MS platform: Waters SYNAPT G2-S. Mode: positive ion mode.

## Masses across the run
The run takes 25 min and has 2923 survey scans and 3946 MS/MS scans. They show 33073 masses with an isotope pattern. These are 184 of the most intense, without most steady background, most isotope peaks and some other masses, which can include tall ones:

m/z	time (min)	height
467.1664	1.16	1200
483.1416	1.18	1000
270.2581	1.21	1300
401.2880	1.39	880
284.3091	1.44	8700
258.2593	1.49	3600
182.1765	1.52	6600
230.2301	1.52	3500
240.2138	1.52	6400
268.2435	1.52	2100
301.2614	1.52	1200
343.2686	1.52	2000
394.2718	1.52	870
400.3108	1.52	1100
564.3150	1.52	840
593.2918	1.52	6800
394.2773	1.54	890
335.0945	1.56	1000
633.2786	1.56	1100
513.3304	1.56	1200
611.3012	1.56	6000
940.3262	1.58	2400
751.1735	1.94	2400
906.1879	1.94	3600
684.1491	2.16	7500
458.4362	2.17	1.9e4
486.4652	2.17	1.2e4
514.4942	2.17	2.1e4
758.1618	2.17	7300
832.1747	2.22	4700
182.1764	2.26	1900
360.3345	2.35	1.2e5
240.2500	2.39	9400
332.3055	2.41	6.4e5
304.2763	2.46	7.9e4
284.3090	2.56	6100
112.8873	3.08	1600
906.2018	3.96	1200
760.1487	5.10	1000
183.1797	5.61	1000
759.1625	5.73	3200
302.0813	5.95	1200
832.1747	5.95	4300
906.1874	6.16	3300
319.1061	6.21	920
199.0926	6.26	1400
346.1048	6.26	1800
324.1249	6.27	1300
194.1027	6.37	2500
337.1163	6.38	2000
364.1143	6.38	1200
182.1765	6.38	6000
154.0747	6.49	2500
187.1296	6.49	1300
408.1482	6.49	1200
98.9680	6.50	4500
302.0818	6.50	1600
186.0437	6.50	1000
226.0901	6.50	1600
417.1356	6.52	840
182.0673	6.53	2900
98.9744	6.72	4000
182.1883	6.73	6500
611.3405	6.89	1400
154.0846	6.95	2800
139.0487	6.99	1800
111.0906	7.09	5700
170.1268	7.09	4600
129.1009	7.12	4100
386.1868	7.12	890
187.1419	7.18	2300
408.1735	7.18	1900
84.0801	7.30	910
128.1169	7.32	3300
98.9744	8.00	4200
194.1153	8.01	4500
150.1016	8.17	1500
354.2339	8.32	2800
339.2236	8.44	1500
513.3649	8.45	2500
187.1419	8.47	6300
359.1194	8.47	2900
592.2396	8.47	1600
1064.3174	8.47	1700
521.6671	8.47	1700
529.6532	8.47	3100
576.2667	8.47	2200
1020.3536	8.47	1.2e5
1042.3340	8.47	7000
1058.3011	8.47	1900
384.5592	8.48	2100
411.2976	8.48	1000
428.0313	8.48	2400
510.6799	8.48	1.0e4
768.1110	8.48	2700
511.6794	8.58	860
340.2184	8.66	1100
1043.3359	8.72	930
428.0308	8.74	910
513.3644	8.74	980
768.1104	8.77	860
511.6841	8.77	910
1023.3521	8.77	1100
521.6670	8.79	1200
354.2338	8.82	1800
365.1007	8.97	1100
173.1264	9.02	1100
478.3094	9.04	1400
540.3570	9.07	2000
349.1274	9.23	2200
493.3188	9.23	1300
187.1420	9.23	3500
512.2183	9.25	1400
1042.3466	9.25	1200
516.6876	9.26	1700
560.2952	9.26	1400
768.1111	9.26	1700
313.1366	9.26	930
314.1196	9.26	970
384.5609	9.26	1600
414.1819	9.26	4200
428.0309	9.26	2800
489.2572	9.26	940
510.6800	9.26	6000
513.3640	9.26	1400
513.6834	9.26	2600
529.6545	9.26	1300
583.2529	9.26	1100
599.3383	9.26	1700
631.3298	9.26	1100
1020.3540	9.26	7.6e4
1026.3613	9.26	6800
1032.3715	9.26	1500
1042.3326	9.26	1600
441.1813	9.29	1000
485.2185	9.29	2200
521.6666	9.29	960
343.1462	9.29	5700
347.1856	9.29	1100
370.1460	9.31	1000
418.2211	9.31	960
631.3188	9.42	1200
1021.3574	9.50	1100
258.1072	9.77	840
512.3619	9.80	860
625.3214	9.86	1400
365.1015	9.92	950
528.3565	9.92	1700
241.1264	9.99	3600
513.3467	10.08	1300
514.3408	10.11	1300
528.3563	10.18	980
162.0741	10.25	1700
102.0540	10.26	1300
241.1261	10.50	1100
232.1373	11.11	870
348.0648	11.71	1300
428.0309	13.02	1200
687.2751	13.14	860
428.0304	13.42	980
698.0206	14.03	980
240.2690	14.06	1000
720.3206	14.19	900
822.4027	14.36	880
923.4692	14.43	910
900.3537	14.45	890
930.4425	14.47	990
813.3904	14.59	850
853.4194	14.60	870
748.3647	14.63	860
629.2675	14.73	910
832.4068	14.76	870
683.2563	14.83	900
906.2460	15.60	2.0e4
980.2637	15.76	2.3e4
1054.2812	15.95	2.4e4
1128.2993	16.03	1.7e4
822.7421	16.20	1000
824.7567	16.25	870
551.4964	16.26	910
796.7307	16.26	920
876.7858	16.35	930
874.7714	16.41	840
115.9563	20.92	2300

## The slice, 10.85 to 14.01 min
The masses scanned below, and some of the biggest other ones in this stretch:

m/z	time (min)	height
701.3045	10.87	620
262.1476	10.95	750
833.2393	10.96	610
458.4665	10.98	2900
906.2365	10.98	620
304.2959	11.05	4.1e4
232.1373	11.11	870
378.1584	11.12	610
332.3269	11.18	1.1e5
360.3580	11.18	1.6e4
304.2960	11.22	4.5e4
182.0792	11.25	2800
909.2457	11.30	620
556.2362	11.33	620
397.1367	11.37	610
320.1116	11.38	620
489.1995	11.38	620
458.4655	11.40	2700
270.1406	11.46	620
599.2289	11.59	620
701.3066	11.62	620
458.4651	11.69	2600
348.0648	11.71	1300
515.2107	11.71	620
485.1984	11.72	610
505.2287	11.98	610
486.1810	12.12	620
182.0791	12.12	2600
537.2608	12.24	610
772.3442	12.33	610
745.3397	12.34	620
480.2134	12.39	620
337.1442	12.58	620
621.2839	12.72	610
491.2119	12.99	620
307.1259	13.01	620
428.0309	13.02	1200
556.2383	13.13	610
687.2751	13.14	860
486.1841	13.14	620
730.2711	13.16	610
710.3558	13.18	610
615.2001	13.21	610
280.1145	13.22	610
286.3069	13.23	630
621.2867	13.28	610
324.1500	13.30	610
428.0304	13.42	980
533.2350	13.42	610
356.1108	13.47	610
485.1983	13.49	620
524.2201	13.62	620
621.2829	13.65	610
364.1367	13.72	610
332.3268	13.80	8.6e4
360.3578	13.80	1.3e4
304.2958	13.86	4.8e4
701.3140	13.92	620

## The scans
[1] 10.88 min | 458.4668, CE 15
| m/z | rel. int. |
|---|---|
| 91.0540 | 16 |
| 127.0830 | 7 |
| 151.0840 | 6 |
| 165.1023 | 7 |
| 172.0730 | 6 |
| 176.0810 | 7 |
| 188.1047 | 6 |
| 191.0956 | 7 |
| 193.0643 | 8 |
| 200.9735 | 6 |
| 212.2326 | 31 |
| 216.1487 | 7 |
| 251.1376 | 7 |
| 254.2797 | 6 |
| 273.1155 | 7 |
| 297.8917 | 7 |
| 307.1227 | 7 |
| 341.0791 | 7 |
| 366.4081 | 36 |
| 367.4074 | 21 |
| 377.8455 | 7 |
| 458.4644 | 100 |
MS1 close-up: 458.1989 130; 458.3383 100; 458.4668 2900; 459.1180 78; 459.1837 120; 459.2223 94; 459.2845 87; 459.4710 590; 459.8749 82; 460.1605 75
Tentative composition C32H60N+. A better scan would help confirm this.

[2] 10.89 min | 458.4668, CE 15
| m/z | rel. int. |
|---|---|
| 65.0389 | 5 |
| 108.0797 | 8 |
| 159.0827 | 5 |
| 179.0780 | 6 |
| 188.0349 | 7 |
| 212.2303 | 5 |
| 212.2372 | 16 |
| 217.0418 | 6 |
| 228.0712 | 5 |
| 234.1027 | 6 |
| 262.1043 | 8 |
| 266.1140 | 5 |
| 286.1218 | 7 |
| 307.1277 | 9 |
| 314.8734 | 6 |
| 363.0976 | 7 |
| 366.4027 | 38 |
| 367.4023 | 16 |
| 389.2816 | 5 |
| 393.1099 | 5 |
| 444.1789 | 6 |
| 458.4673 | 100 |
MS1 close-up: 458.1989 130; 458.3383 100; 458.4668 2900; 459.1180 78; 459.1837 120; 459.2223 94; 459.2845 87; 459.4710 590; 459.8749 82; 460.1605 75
Tentative composition C32H60N+. A better scan would help confirm this.

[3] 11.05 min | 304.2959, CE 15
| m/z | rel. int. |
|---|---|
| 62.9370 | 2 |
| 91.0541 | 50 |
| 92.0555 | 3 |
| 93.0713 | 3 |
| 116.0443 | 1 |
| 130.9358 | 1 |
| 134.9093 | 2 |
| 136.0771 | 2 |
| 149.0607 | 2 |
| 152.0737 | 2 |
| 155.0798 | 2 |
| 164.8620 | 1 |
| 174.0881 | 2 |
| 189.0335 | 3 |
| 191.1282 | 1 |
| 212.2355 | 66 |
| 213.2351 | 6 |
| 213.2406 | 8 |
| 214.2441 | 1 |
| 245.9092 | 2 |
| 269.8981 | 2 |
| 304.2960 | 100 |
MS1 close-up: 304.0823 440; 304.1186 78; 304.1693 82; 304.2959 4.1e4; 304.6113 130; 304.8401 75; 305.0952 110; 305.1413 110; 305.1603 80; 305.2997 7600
[M]+ of C21H38N; a weak lead is Benzododecinium, CCCCCCCCCCCC[N+](C)(C)Cc1ccccc1 or something close to it. Class: Benzene and substituted derivatives. A better scan would help confirm this.
Peak assignments: 91.0541: C7H7+; 93.0713: C7H9+; 212.2355: C14H30N+ (loss of C7H8); 304.2960: precursor

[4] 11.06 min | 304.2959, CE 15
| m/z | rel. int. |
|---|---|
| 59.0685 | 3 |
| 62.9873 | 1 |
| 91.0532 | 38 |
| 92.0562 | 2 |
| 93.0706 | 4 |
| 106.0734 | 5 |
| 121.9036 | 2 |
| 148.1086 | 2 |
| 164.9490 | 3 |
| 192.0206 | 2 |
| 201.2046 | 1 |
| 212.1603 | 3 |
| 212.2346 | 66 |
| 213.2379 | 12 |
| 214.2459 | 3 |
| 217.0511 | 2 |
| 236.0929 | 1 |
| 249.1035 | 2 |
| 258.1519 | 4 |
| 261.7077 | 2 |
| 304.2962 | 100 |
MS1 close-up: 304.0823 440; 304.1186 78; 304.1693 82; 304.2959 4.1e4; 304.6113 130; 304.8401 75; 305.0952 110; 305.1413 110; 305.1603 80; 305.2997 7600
[M]+ of C21H38N; a weak lead is Benzododecinium, CCCCCCCCCCCC[N+](C)(C)Cc1ccccc1 or something close to it. Class: Benzene and substituted derivatives. A better scan would help confirm this.
Peak assignments: 91.0532: C7H7+; 93.0706: C7H9+; 212.2346: C14H30N+ (loss of C7H8); 304.2962: precursor

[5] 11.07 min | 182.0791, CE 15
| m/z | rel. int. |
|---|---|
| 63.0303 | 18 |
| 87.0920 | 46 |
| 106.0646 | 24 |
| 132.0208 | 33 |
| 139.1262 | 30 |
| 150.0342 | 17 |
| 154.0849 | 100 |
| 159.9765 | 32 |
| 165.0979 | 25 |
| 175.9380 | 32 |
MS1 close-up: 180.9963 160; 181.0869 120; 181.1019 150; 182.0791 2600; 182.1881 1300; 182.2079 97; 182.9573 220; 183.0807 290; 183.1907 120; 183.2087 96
Losses from the precursor: CO to 154.0849.

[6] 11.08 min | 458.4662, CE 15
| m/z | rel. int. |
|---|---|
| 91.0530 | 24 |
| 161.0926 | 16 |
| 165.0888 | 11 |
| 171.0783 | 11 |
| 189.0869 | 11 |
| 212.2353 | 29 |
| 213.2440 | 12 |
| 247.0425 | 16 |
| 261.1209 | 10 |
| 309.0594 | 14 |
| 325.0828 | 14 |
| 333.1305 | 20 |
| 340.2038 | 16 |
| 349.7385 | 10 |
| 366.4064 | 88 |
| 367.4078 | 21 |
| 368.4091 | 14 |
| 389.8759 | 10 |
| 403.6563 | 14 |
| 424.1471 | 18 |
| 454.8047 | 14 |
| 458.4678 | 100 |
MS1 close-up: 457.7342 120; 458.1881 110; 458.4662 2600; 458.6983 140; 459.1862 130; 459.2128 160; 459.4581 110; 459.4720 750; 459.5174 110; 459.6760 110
Tentative composition C32H60N+. A better scan would help confirm this.

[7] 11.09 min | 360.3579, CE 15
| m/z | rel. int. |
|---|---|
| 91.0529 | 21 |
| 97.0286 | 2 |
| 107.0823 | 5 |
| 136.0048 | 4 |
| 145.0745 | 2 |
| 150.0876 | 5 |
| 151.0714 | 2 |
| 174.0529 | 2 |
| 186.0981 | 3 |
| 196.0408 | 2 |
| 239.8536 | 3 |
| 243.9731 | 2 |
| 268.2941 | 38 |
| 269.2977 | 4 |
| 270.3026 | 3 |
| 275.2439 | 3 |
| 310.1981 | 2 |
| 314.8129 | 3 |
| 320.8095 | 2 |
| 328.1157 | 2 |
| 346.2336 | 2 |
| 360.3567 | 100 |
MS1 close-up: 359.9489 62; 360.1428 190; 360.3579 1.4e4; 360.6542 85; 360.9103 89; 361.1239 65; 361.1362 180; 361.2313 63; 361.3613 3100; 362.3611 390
Tentative composition C25H46N+. A better scan would help confirm this.

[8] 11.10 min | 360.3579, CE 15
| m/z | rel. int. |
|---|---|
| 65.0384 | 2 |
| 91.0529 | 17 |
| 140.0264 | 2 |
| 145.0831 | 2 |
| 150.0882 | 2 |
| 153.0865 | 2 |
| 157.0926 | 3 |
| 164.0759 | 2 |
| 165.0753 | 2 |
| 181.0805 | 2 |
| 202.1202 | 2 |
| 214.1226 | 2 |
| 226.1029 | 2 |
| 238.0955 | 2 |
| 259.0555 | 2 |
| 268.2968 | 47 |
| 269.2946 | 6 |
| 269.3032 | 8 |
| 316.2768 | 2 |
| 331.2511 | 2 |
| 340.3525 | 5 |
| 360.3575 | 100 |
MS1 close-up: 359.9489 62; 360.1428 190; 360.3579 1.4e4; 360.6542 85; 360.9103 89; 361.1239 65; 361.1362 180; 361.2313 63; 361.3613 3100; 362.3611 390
[M]+ of C25H46N; a weak lead is Cetalkonium, CCCCCCCCCCCCCCCC[N+](C)(C)Cc1ccccc1 or something close to it. Class: Benzene and substituted derivatives. A better scan would help confirm this.
Peak assignments: 65.0384: C5H5+; 91.0529: C7H7+; 268.2968: C18H38N+ (loss of C7H8); 360.3575: precursor

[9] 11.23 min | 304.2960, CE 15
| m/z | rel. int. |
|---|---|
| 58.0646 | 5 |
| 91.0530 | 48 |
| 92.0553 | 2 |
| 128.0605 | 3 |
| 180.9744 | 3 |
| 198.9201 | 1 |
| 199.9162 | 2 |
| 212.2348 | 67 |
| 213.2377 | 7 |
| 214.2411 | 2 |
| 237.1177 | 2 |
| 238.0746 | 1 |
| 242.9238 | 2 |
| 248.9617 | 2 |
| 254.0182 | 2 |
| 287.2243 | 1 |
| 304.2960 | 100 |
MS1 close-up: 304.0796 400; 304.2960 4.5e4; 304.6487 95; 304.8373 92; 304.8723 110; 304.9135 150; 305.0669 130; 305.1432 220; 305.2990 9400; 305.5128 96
[M]+ of C21H38N; a weak lead is Benzododecinium, CCCCCCCCCCCC[N+](C)(C)Cc1ccccc1 or something close to it. Class: Benzene and substituted derivatives. A better scan would help confirm this.
Peak assignments: 58.0646: C3H8N+; 91.0530: C7H7+; 212.2348: C14H30N+ (loss of C7H8); 304.2960: precursor

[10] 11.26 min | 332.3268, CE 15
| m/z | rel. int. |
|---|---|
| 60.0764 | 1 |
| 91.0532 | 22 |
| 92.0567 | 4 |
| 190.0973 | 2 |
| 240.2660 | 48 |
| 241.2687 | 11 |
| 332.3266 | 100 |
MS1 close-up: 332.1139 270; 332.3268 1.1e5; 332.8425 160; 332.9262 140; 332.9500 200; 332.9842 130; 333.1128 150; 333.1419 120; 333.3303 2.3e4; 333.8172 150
Benzyl-dimethyl-tetradecylammonium, CCCCCCCCCCCCCC[N+](C)(C)Cc1ccccc1 or a close isomer (C23H42N, [M]+). Class: Benzene and substituted derivatives. A better scan would help confirm this.
Peak assignments: 91.0532: C7H7+; 240.2660: C16H34N+ (loss of C7H8); 332.3266: precursor

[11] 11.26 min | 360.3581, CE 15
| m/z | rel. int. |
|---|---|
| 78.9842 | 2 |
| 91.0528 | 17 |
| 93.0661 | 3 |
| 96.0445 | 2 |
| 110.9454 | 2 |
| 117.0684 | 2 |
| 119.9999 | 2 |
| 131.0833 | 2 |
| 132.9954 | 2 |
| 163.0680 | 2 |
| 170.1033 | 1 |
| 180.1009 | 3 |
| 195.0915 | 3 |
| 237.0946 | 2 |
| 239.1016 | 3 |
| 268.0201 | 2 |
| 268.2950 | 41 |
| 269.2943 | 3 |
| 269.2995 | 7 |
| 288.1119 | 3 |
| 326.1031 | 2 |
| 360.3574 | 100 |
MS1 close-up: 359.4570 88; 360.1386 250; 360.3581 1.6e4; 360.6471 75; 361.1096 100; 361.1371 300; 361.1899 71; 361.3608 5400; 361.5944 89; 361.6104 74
Tentative composition C25H46N+.

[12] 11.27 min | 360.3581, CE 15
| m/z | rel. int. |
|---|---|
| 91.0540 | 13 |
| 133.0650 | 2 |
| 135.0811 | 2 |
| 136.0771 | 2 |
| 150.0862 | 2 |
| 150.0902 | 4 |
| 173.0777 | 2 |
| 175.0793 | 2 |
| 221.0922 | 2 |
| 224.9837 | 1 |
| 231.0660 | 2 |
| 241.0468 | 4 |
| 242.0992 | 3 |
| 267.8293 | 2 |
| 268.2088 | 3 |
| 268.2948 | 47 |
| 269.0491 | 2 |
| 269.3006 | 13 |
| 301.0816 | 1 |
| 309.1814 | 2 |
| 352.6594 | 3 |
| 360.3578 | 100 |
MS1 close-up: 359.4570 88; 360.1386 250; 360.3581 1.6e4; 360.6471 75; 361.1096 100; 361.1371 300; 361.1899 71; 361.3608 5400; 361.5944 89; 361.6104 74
Tentative composition C25H46N+. A better scan would help confirm this.

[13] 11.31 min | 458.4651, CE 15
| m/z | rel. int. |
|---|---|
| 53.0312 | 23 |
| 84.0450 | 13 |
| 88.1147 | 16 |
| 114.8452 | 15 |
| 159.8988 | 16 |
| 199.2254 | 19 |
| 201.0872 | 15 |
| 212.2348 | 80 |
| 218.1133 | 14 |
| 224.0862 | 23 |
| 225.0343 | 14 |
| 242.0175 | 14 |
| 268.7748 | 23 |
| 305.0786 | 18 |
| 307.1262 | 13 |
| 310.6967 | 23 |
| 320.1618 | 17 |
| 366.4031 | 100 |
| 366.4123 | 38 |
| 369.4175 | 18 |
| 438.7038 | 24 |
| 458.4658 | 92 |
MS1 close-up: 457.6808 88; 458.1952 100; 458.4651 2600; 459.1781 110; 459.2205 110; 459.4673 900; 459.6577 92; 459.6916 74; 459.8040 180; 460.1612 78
Tentative composition C32H60N+. A better scan would help confirm this. Some main peaks are unassigned, so the spectrum may be mixed.

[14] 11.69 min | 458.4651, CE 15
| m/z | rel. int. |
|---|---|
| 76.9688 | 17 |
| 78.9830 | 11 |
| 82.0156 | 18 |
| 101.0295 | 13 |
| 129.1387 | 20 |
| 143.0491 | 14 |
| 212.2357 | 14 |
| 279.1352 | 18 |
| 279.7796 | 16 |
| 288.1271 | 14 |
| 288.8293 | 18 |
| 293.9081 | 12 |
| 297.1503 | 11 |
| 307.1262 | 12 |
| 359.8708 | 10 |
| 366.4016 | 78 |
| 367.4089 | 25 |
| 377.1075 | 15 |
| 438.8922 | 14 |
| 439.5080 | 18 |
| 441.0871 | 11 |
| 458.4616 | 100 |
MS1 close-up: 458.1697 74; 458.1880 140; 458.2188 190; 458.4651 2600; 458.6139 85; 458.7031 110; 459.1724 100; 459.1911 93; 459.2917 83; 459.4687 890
Small ions: 129.1387 C7H17N2+.

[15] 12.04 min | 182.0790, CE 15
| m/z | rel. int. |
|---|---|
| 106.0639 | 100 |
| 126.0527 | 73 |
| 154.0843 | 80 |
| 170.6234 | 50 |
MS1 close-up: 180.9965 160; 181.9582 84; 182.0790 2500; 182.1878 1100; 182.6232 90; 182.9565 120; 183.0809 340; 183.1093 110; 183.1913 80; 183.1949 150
Tentative composition C9H12NO3+. A better scan would help confirm this.
Peak assignments: 106.0639: C7H8N+ (loss of C2H4O3); 126.0527: C6H8NO2+ (loss of C3H4O); 154.0843: C8H12NO2+ (loss of CO)

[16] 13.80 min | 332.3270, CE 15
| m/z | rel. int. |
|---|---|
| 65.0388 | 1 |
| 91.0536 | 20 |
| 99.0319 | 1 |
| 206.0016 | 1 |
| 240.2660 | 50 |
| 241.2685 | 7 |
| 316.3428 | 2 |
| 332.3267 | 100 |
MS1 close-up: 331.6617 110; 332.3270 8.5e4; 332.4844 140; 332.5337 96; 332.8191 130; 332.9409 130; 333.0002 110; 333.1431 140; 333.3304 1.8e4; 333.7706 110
Benzyl-dimethyl-tetradecylammonium, CCCCCCCCCCCCCC[N+](C)(C)Cc1ccccc1 or a close isomer (C23H42N, [M]+). Class: Benzene and substituted derivatives. A better scan would help confirm this.
Peak assignments: 91.0536: C7H7+; 240.2660: C16H34N+ (loss of C7H8); 332.3267: precursor

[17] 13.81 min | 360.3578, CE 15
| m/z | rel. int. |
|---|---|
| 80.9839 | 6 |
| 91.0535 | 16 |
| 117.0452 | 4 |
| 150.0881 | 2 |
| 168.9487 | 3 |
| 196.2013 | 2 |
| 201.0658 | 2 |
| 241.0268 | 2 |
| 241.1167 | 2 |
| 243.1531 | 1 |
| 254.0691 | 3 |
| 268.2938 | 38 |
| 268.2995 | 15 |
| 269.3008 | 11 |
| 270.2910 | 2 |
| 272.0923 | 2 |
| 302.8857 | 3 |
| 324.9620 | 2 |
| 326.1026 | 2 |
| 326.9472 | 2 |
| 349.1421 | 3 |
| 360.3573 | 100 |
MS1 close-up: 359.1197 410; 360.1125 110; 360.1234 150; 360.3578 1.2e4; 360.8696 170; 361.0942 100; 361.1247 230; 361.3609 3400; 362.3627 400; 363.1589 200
Tentative composition C25H46N+. A better scan would help confirm this.

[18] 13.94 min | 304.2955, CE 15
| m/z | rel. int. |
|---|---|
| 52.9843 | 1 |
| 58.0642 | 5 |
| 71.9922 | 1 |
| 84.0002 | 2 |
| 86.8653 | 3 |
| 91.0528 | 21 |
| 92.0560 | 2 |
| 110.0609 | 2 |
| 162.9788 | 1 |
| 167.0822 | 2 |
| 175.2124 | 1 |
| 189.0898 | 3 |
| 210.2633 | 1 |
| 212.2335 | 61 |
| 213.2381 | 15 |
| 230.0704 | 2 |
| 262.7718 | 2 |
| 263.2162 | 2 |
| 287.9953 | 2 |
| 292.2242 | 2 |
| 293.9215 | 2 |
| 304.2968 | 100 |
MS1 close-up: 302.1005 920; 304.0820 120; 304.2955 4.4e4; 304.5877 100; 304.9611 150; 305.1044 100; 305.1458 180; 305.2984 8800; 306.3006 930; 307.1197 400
Ion formula C21H38N+; adduct and structure open. A better scan would help confirm this.

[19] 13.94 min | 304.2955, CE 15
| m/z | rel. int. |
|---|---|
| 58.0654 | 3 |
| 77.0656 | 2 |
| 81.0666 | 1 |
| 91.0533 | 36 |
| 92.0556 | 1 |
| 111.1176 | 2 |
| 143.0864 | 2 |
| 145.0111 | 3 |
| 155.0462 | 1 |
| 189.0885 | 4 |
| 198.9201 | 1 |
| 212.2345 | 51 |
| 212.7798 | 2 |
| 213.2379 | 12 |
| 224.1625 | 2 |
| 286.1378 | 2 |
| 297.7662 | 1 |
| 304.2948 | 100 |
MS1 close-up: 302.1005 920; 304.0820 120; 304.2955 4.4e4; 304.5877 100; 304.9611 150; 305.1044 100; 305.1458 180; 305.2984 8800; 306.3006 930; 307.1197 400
[M]+ of C21H38N; probably Benzododecinium, CCCCCCCCCCCC[N+](C)(C)Cc1ccccc1 or a near isomer. Class: Benzene and substituted derivatives. A better scan would help confirm this.
Peak assignments: 58.0654: C3H8N+; 91.0533: C7H7+; 212.2345: C14H30N+ (loss of C7H8)

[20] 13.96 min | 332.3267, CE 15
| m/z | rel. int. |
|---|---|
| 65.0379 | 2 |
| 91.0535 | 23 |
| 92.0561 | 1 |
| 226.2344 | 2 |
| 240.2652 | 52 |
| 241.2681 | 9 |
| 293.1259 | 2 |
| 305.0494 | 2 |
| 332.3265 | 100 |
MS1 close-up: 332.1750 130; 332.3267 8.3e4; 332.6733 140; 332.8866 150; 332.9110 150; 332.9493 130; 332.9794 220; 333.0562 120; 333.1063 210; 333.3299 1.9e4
Benzyl-dimethyl-tetradecylammonium, CCCCCCCCCCCCCC[N+](C)(C)Cc1ccccc1 or a close isomer (C23H42N, [M]+). Class: Benzene and substituted derivatives. A better scan would help confirm this.
Peak assignments: 65.0379: C5H5+; 91.0535: C7H7+; 240.2652: C16H34N+ (loss of C7H8); 332.3265: precursor

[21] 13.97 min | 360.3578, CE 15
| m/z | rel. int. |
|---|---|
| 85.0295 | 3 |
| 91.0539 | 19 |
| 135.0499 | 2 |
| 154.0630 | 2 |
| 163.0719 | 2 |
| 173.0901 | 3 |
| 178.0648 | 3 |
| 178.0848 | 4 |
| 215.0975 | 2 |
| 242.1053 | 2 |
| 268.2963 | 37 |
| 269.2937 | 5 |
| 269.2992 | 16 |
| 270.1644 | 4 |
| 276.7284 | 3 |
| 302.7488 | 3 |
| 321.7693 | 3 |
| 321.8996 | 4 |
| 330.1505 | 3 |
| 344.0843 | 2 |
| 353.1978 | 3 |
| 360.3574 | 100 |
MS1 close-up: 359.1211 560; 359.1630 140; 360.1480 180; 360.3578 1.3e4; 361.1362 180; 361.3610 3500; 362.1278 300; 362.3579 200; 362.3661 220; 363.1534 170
[M]+ of C25H46N; a weak lead is Cetalkonium, CCCCCCCCCCCCCCCC[N+](C)(C)Cc1ccccc1 or something close to it. Class: Benzene and substituted derivatives. A better scan would help confirm this.
Peak assignments: 91.0539: C7H7+; 268.2963: C18H38N+ (loss of C7H8); 360.3574: precursor

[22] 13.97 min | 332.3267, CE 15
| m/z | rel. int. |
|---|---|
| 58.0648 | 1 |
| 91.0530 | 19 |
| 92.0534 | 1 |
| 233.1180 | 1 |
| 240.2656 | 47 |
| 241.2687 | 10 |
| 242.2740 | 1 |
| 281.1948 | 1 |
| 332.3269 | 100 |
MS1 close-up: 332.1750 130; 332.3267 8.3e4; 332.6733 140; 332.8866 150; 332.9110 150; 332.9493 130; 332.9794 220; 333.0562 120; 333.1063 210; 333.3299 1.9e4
Benzyl-dimethyl-tetradecylammonium, CCCCCCCCCCCCCC[N+](C)(C)Cc1ccccc1 or a close isomer (C23H42N, [M]+). Class: Benzene and substituted derivatives. A better scan would help confirm this.
Peak assignments: 91.0530: C7H7+; 240.2656: C16H34N+ (loss of C7H8); 332.3269: precursor

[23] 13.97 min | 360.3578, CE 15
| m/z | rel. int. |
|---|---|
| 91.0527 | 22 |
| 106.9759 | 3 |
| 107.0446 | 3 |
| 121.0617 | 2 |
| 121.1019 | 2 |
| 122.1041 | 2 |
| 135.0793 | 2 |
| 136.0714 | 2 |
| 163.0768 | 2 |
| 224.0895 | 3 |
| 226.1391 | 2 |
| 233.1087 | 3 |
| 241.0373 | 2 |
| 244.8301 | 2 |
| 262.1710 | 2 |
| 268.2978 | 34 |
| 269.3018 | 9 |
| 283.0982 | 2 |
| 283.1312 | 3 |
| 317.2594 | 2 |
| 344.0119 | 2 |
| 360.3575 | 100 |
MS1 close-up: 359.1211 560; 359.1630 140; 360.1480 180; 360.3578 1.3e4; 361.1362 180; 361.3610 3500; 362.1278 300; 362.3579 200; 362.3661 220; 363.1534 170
[M]+ of C25H46N; a weak lead is Cetalkonium, CCCCCCCCCCCCCCCC[N+](C)(C)Cc1ccccc1 or something close to it. Class: Benzene and substituted derivatives. A better scan would help confirm this.
Peak assignments: 91.0527: C7H7+; 121.1019: C9H13+; 268.2978: C18H38N+ (loss of C7H8); 360.3575: precursor

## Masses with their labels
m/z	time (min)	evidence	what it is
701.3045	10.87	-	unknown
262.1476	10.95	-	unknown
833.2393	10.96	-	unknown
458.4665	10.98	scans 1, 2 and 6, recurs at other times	tentatively C32H60N+ (perhaps background, or a peak's tail)
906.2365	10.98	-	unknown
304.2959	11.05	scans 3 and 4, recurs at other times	tentatively Benzododecinium or an isomer, C21H38N [M]+, usually a lab contaminant (perhaps background, or a peak's tail)
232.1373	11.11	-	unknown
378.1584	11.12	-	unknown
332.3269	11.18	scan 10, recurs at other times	likely Benzyl-dimethyl-tetradecylammonium or an isomer, C23H42N [M]+, usually a lab contaminant (perhaps background, or a peak's tail)
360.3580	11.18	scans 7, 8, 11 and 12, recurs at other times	tentatively Cetalkonium or an isomer, C25H46N [M]+, usually a lab contaminant (perhaps background, or a peak's tail)
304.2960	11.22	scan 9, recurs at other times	tentatively Benzododecinium or an isomer, C21H38N [M]+, usually a lab contaminant (perhaps background, or a peak's tail)
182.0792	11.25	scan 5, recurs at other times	unknown (perhaps background, or a peak's tail)
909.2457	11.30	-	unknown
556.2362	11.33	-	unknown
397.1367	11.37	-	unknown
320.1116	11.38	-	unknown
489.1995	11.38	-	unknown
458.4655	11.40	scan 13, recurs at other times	tentatively C32H60N+ (the spectrum may be mixed) (perhaps background, or a peak's tail)
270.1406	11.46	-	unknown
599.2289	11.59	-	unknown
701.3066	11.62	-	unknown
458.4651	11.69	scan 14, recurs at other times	unknown (perhaps background, or a peak's tail)
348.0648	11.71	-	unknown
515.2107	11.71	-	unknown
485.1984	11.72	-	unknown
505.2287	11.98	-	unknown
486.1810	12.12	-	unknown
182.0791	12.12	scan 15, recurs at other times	tentatively C9H12NO3+ (perhaps background, or a peak's tail)
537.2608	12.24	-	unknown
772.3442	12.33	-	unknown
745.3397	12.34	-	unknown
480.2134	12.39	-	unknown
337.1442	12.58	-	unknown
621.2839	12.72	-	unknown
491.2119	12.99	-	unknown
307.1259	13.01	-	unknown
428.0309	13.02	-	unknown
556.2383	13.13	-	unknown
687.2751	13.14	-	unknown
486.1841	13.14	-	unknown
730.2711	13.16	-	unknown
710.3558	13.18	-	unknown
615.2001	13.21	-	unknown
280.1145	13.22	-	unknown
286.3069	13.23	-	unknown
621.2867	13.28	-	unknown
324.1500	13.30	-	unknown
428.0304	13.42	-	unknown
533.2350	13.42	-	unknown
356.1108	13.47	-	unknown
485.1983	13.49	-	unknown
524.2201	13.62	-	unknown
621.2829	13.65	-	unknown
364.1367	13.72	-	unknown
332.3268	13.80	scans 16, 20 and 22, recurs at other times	likely Benzyl-dimethyl-tetradecylammonium or an isomer, C23H42N [M]+, usually a lab contaminant (perhaps background, or a peak's tail)
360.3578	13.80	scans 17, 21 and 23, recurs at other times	tentatively Cetalkonium or an isomer, C25H46N [M]+, usually a lab contaminant (perhaps background, or a peak's tail)
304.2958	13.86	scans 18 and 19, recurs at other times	likely Benzododecinium or an isomer, C21H38N [M]+, usually a lab contaminant (perhaps background, or a peak's tail)
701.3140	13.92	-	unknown